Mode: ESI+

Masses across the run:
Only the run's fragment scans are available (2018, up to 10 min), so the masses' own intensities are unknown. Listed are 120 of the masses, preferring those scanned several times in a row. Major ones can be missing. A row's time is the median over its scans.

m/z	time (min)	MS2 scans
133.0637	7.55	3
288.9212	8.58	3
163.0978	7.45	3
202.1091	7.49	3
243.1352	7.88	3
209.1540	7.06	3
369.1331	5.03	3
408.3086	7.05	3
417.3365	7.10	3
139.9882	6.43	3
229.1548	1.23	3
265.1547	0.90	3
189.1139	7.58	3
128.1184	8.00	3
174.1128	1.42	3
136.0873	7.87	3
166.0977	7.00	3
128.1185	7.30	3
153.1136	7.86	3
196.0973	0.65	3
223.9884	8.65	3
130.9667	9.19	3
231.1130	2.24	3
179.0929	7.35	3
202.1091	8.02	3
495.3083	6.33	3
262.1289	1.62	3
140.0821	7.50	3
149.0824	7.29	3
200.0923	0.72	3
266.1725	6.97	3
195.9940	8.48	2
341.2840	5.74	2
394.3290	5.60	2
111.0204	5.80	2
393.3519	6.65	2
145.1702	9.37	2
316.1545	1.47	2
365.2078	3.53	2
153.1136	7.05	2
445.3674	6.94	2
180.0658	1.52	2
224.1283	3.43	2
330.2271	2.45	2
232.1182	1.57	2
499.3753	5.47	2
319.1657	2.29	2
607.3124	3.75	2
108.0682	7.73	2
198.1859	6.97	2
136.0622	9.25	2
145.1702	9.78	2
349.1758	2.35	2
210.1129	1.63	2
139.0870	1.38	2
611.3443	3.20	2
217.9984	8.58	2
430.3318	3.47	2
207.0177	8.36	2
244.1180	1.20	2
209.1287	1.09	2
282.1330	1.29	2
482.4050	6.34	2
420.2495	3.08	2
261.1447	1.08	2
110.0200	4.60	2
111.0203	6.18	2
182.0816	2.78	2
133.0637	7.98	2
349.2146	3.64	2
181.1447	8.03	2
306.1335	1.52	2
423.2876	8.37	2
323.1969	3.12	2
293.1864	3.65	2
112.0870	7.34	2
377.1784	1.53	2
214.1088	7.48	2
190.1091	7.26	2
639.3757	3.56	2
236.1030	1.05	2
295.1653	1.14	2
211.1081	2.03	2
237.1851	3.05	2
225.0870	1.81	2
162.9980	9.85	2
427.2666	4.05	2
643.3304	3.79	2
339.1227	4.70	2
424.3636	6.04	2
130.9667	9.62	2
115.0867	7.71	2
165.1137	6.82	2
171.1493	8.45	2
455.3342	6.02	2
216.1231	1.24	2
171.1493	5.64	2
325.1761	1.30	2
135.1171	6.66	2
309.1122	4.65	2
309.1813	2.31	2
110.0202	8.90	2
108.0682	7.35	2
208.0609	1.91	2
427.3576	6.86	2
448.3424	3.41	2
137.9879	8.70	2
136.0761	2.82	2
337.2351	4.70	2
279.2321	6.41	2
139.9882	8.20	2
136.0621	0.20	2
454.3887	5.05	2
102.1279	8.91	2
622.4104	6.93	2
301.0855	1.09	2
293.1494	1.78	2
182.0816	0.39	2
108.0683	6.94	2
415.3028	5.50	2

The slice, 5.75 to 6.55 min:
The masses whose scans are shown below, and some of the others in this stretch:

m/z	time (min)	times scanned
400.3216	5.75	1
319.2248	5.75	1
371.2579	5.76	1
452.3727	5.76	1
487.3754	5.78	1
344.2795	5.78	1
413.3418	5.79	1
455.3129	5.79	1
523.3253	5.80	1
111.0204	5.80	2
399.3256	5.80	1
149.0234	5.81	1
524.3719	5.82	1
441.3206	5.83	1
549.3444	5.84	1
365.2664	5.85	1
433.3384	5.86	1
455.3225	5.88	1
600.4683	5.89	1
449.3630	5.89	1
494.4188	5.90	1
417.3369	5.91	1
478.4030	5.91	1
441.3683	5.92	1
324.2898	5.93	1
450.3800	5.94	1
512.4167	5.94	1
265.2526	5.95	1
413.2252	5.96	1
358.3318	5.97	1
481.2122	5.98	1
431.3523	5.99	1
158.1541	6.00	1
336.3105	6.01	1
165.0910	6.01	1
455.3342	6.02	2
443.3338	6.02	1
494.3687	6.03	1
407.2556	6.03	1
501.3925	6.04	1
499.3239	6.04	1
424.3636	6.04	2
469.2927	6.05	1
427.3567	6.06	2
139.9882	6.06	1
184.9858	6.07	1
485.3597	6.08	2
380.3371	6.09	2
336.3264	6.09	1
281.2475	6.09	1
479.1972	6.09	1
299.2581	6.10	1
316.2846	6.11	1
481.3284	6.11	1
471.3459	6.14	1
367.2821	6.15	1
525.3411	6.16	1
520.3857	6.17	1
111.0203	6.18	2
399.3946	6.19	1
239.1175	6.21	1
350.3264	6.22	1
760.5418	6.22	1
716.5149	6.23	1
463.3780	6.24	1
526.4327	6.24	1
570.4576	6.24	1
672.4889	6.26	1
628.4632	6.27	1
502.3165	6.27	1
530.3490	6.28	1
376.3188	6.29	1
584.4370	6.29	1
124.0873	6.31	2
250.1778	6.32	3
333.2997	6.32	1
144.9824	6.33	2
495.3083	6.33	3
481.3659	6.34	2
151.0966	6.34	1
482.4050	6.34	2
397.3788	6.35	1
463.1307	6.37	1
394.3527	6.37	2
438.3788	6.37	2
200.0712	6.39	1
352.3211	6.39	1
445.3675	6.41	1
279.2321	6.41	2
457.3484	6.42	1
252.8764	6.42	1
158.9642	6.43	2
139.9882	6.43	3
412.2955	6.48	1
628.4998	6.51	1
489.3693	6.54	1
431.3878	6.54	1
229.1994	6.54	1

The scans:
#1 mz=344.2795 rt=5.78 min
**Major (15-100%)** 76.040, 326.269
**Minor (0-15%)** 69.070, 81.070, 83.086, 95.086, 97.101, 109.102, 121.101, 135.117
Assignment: Assigned product ions: 326.269 C19H36NO3+, 95.086 C7H11+, 81.070 C6H9+, 76.040 C2H6NO2+. Composition C19H38NO4+; not identified further. Confidence 1.00.

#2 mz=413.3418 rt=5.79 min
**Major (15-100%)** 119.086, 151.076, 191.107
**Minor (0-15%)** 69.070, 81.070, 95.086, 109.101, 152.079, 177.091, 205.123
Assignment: Composition C28H45O2+; not identified further. Confidence 1.00. Likely class: Prenol lipids.

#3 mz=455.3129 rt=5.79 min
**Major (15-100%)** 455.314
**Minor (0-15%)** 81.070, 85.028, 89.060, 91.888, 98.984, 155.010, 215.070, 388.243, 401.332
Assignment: Ion C27H44NaO4+, likely [M+Na]+ of C27H44O4; structure open. This ion alone may not settle the call. Confidence 0.90.

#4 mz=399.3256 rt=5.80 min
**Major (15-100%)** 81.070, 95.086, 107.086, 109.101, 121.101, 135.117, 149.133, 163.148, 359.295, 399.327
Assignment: Fragments: 359.295 C24H39O2+, 149.133 C11H17+, 109.101 C8H13+, 95.086 C7H11+. Composition C27H43O2+; not identified further. Confidence 1.00. Likely class: Steroids and steroid derivatives. May be an in-source fragment.

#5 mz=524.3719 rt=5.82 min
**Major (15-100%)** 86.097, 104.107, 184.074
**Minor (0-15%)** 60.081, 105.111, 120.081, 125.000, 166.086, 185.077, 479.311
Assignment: lysophosphatidylcholine; LPC 18:0; C26H54NO7P; [M+H]+.

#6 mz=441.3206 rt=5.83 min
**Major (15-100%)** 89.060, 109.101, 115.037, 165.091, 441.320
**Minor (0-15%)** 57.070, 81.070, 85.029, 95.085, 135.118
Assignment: Best ion formula, uncertain: C25H45O6+. This ion alone may not settle the call. Confidence 0.77.

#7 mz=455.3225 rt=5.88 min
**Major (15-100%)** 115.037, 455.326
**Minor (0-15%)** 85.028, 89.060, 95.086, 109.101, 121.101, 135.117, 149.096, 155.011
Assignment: Fragments with one fitting formula: 135.117 C10H15+, 121.101 C9H13+, 109.101 C8H13+, 95.086 C7H11+, 89.060 C4H9O2+. Commonly read as 89.060 (polyethylene glycol unit), though other structures fit.

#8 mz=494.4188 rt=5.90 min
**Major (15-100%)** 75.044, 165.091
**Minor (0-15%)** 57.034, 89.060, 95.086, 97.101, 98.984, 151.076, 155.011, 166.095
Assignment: Fragments with one fitting formula: 97.101 C7H13+, 95.086 C7H11+, 89.060 C4H9O2+, 75.044 C3H7O2+, 57.034 C3H5O+. Candidate ion formulas, none certain: C30H56NO4+, score 0.10.

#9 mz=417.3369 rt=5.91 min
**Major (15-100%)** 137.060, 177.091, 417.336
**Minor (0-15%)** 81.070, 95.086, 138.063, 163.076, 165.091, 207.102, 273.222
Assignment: Composition C27H45O3+; not identified further. Confidence 0.99.

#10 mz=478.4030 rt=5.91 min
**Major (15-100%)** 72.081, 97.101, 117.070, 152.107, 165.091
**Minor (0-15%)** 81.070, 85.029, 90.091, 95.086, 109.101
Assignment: Fragments with one fitting formula: 152.107 C9H14NO+, 117.070 C9H9+, 97.101 C7H13+, 95.086 C7H11+, 72.081 C4H10N+.

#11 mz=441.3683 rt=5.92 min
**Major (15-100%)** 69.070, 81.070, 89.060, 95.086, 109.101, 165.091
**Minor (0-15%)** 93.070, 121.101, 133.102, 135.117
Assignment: Best ion formula, uncertain: C25H49N2O4+. This ion alone may not settle the call. Confidence 0.56.

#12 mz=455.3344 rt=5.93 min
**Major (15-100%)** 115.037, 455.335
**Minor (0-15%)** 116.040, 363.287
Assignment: Assigned ions: 363.287 C21H40NaO3+, 115.037 C3H8NaO3+. Ion C24H48NaO6+, likely [M+Na]+ of C24H48O6; structure open. Confidence 1.00. Likely class: Fatty Acyls.

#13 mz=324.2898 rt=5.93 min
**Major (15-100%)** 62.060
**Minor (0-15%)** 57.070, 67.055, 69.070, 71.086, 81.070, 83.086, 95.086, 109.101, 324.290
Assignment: Lipid NAE 18:2 (C20H37NO2, [M+H]+); chains and positions are not fixed. Confidence 0.96.

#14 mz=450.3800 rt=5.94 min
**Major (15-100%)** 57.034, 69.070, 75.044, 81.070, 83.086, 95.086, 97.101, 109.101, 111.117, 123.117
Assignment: Comes out with scan 12, and the two masses fit one molecule, C24H48O6, as [M+Na]+ there and [M+NH4]+ here. So this ion is probably C24H52NO6+.

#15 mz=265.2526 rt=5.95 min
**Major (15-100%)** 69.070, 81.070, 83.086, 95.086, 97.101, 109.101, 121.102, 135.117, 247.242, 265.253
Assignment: Composition C18H33O+; not identified further. Confidence 1.00. Likely class: Fatty Acyls.

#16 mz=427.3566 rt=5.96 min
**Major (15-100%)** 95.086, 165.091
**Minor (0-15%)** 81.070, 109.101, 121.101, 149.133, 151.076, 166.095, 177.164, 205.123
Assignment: Best ion formula, uncertain: C29H47O2+. Confidence 0.75. Likely class: Prenol lipids.

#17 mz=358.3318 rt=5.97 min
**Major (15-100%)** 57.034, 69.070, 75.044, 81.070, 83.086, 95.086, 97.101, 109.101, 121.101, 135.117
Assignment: Composition C21H44NO3+; not identified further. Confidence 0.96.

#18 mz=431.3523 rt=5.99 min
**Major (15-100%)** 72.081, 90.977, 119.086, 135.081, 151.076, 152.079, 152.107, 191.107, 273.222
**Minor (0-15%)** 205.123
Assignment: Composition C28H47O3+; not identified further. Confidence 0.96.

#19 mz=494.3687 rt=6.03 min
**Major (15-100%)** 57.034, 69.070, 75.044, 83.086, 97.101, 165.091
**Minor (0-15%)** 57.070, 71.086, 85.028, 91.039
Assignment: Fragments with one fitting formula: 97.101 C7H13+, 83.086 C6H11+, 75.044 C3H7O2+, 69.070 C5H9+, 57.034 C3H5O+. Candidate ion formulas, none certain: C25H52NO8+, score 0.81. Top candidate: [M+NH4]+ of C25H48O8.

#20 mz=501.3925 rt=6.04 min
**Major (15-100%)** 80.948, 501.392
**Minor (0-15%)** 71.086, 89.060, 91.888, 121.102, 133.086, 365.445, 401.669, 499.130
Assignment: Fragments with one fitting formula: 133.086 C6H13O3+, 121.102 C9H13+, 89.060 C4H9O2+, 71.086 C5H11+. Commonly read as 133.086 (polyethylene glycol unit), 89.060 (polyethylene glycol unit), though other structures fit.

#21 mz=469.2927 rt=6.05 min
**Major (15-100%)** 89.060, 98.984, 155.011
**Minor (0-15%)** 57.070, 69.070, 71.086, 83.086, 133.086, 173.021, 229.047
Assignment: Lipid LPG O-16:1 (C22H45O8P, [M+H]+); chains and positions are not fixed. Confidence 0.90.

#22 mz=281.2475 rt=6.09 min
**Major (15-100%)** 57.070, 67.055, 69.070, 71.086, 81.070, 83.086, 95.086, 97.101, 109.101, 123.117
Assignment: Composition C18H33O2+; not identified further. Confidence 1.00. Likely class: Fatty Acyls.

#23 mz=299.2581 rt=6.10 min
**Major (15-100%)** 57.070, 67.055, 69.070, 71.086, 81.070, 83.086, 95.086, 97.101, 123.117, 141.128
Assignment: Composition C18H35O3+; not identified further. Confidence 1.00. Likely class: Fatty Acyls.

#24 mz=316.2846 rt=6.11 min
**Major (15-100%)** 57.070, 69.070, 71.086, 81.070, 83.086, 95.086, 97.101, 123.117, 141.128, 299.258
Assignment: Composition C18H38NO3+; not identified further. Confidence 1.00. Likely class: Fatty Acyls.

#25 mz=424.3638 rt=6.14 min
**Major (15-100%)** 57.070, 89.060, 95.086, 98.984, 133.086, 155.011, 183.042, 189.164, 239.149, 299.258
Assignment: Composition C22H50NO6+; not identified further. Some main peaks are unassigned, so the spectrum may be mixed.

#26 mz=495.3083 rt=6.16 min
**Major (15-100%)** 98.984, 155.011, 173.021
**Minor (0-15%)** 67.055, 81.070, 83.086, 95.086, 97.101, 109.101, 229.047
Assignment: Ion C24H48O8P+, likely [M+H]+ of C24H47O8P; structure open. Confidence 0.99. Likely class: Glycerophospholipids.

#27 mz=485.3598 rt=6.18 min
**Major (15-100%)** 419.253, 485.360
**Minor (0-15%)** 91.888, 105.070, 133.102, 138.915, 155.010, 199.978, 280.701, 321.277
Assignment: Best ion formula, uncertain: C29H50NaO4+. This ion alone may not settle the call. Some main peaks are unassigned, so the spectrum may be mixed.

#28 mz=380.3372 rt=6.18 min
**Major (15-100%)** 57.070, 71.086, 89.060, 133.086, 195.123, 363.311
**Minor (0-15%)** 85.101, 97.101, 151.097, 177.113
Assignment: Neutral losses: NH3 to 363.311. Likely 3,6,9,12-Tetraoxatetracosan-1-ol, CCCCCCCCCCCCOCCOCCOCCOCCO or a close isomer (C20H42O5, [M+NH4]+). Confidence 0.78. Likely class: Organooxygen compounds.

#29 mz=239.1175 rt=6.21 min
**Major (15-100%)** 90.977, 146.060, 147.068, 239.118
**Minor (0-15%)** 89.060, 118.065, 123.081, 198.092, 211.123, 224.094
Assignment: Neutral losses: CO to 211.123. Best ion formula, uncertain: C15H15N2O+. A better scan would help confirm this. Confidence 0.74.

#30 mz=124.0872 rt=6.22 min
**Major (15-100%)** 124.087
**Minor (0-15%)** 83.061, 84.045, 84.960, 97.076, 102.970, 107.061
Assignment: Best ion formula, uncertain: C6H10N3+.

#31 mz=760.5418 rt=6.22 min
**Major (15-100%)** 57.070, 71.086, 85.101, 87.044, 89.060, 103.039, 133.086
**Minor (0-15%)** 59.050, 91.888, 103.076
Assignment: [M+NH4]+ of C37H74O14; a weak lead is CCCCCCCCCCCCCOCCOCCOCCOCCOCCOCCOCCOCCOCCOCCOCCOCC(=O)O or something close to it. Confidence 0.56.

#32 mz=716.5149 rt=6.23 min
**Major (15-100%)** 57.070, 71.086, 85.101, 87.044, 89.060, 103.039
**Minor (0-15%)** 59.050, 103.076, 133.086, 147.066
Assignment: [M+NH4]+ of C35H70O13; a weak lead is CCCCCCCCCCCCCOCCOCCOCCOCCOCCOCCOCCOCCOCCOCCOCC(=O)O or something close to it. Confidence 0.58. Likely class: Carboxylic acids and derivatives.

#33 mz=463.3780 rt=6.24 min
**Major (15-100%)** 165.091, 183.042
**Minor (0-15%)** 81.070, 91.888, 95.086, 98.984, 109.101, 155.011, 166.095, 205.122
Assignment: Assigned product ions: 165.091 C10H13O2+, 81.070 C6H9+. Ion C29H51O4+, likely [M+H]+ of C29H50O4; structure open. Confidence 0.91. Likely class: Prenol lipids.

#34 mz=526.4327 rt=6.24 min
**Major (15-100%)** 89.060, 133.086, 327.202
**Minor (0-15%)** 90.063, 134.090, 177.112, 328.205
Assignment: Ion C27H60NO8+, likely [M+NH4]+ of C27H56O8; structure open. Confidence 0.99. Likely class: Organooxygen compounds.
Structure candidates for C27H56O8 [M+NH4]+, most likely first: CCCCCCCCCCCCCOCCOCCOCCOCCOCCOCCOCCO (19%); CCCCCCCCCCCC(C)OCCOCCOCCOCCOCCOCCOCCO (in silico) (10%); something else (71%)

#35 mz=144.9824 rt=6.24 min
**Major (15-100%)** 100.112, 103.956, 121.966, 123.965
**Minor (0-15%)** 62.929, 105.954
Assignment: Reads as inorganic or metal-containing ion. Confidence 0.80.

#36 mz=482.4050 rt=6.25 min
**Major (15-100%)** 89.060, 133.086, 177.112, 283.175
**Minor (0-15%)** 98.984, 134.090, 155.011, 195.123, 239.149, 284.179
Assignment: Peaks explained: 283.175 C12H27O7+, 195.123 C8H19O5+. Ion C25H56NO7+, likely [M+NH4]+ of C25H52O7; structure open. Confidence 0.87. Likely class: Organooxygen compounds.
Structure candidates for C25H52O7 [M+NH4]+, most likely first: CCCCCCCCCCCCCOCCOCCOCCOCCOCCOCCO (27%); CCCCCCCCCCCC(C)OCCOCCOCCOCCOCCOCCO (in silico) (8%); something else (65%)

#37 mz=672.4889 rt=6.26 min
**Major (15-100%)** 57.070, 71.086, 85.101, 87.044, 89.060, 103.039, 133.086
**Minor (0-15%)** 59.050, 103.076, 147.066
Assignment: [M+NH4]+ of C33H66O12; a weak lead is CCCCCCCCCCCCCOCCOCCOCCOCCOCCOCCOCCOCCOCCOCC(=O)O or something close to it. Confidence 0.52. Likely class: Carboxylic acids and derivatives.

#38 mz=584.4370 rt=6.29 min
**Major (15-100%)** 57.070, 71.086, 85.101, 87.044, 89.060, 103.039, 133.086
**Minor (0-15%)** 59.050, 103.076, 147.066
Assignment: Ion C29H62NO10+, likely [M+NH4]+ of C29H58O10; structure open. Confidence 0.96.
Structure candidates for C29H58O10 [M+NH4]+, most likely first: CCCCCCCCCCCCCOCCOCCOCCOCCOCCOCCOCCOCC(=O)O (50%); something else (50%)

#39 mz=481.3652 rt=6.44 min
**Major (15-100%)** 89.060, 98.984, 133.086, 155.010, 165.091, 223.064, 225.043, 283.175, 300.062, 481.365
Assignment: Ion C30H50NaO3+, likely [M+Na]+ of C30H50O3; structure open. A better scan would help confirm this. Confidence 0.75.
Structure candidates for C30H50O3 [M+Na]+, most likely first: CC(=O)C(C)CCCC(C)CCCC(C)CCCC1(C)CCc2c(C)c(O)c(C)c(C)c2O1 (7%); Cc1c(C)c2c(c(C)c1OC=O)CCC(C)(CCCC(C)CCCC(C)CCCC(C)C)O2 (6%); CC(=O)Oc1c(C)c(C)c2c(c1C)CCC(CCCC(C)CCCC(C)CCCC(C)C)O2 (4%); something else (83%)

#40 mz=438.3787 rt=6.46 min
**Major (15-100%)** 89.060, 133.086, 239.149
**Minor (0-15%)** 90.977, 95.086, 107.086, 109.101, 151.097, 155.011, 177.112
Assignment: Ion C23H52NO6+, likely [M+NH4]+ of C23H48O6; structure open. Confidence 0.87.
Structure candidates for C23H48O6 [M+NH4]+, most likely first: 2-[2-[2-[2-(2-tridecoxyethoxy)ethoxy]ethoxy]ethoxy]ethanol, CCCCCCCCCCCCCOCCOCCOCCOCCOCCO (13%); CCCCCCCCCCCC(C)OCCOCCOCCOCCOCCO (in silico) (8%); CCCCCCCC(CCCCC)OCCOCCOCCOCCOCCO (3%); something else (76%)

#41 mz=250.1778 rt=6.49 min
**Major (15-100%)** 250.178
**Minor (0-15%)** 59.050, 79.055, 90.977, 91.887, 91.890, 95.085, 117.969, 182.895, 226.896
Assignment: Composition C13H25NNaO2+; not identified further. This ion alone may not settle the call.

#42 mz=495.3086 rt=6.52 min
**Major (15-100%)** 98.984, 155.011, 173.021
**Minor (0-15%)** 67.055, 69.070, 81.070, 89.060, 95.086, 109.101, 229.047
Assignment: Ion C24H48O8P+, likely [M+H]+ of C24H47O8P; structure open. Confidence 0.97. Likely class: Glycerophospholipids.

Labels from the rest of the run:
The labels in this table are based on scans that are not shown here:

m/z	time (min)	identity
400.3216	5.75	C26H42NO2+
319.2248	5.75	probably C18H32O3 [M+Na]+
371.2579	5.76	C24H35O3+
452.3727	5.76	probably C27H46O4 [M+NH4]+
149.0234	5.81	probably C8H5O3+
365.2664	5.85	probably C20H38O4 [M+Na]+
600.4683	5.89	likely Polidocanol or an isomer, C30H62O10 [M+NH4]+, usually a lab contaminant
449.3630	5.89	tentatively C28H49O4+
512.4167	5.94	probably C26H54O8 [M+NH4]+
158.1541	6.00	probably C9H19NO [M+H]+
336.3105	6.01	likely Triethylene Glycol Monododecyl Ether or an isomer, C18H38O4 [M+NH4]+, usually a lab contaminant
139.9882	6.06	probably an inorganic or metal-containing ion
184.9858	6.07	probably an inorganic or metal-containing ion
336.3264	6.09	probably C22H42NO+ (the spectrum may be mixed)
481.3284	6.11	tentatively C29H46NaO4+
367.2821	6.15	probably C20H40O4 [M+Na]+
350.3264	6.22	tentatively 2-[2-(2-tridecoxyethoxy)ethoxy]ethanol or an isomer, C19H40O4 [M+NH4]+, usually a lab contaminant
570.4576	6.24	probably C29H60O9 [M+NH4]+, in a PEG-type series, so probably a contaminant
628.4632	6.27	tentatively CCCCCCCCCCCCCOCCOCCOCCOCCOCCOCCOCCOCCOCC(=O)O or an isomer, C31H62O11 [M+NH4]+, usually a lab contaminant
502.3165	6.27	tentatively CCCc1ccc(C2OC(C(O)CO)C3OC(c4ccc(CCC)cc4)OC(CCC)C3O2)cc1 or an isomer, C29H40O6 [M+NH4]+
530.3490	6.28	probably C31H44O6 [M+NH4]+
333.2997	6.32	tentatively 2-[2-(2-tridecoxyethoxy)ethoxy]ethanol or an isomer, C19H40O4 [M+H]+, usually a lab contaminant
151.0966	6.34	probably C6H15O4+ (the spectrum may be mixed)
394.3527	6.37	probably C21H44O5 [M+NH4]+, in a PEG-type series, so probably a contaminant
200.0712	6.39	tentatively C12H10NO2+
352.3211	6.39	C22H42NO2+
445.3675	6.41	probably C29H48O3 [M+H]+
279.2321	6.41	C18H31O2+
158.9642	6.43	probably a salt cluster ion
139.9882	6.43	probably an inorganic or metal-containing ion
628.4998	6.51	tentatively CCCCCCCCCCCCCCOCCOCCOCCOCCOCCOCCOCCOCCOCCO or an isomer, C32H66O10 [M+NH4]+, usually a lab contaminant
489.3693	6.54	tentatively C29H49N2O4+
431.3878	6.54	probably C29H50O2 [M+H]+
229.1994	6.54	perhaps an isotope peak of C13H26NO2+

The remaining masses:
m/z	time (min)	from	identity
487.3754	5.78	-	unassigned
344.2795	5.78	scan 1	C19H38NO4+
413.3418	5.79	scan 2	C28H45O2+
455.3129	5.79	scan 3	probably C27H44O4 [M+Na]+
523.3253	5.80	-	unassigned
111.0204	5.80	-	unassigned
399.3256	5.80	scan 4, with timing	probably [M+H-2H2O]+ of the molecule that gives 452.3727 (C27H46O4)
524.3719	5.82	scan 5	LPC 18:0, C26H54NO7P [M+H]+
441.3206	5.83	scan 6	tentatively C25H45O6+
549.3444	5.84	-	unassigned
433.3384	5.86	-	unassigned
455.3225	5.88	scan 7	unassigned
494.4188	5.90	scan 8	unassigned
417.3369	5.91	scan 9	C27H45O3+
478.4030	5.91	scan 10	unassigned
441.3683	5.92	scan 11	tentatively C25H49N2O4+
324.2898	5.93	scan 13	NAE 18:2, C20H37NO2 [M+H]+
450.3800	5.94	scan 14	probably C24H48O6 [M+NH4]+
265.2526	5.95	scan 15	C18H33O+
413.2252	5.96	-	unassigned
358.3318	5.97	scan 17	C21H44NO3+
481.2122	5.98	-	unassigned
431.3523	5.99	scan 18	C28H47O3+
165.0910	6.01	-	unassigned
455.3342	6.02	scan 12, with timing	probably [M+Na]+ of the molecule that gives 450.3800 (C24H48O6)
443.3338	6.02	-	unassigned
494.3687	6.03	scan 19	unassigned
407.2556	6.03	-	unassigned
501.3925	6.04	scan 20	unassigned
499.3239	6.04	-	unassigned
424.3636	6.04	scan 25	probably C22H50NO6+ (the spectrum may be mixed)
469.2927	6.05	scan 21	LPG O-16:1, C22H45O8P [M+H]+
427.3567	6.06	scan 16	tentatively C29H47O2+
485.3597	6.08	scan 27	tentatively C29H50NaO4+ (the spectrum may be mixed)
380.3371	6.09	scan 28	likely 3,6,9,12-Tetraoxatetracosan-1-ol or an isomer, C20H42O5 [M+NH4]+, usually a lab contaminant
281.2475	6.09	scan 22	C18H33O2+
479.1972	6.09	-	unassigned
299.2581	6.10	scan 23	C18H35O3+
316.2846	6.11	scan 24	C18H38NO3+
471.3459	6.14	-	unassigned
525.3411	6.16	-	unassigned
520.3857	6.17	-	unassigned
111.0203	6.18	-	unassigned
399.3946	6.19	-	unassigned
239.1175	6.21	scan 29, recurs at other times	tentatively C15H15N2O+ (perhaps background, or a peak's tail)
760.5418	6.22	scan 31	tentatively CCCCCCCCCCCCCOCCOCCOCCOCCOCCOCCOCCOCCOCCOCCOCCOCC(=O)O or an isomer, C37H74O14 [M+NH4]+, usually a lab contaminant
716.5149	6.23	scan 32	tentatively CCCCCCCCCCCCCOCCOCCOCCOCCOCCOCCOCCOCCOCCOCCOCC(=O)O or an isomer, C35H70O13 [M+NH4]+, usually a lab contaminant
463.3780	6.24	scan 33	probably C29H50O4 [M+H]+
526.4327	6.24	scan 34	probably C27H56O8 [M+NH4]+, in a PEG-type series, so probably a contaminant
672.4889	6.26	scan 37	tentatively CCCCCCCCCCCCCOCCOCCOCCOCCOCCOCCOCCOCCOCCOCC(=O)O or an isomer, C33H66O12 [M+NH4]+, usually a lab contaminant
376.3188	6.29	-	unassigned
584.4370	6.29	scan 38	probably C29H58O10 [M+NH4]+
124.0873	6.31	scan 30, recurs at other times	tentatively C6H10N3+ (perhaps background, or a peak's tail)
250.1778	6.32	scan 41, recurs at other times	probably C13H25NNaO2+ (perhaps background, or a peak's tail)
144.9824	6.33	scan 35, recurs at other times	probably an inorganic or metal-containing ion (perhaps background, or a peak's tail)
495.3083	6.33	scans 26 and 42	probably C24H47O8P [M+H]+
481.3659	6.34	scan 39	probably C30H50O3 [M+Na]+
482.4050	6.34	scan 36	probably C25H52O7 [M+NH4]+, in a PEG-type series, so probably a contaminant
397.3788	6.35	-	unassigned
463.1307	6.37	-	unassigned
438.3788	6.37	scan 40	probably C23H48O6 [M+NH4]+, in a PEG-type series, so probably a contaminant
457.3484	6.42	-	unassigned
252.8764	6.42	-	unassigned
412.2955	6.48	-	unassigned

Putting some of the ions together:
- At 5.76 min, 2 masses probably come from one molecule, C27H46O4: 452.3727 [M+NH4]+ and 399.3256 [M+H-2H2O]+.
- At 5.94 min, 2 masses probably come from one molecule, C24H48O6: 450.3800 [M+NH4]+ and 455.3342 [M+Na]+.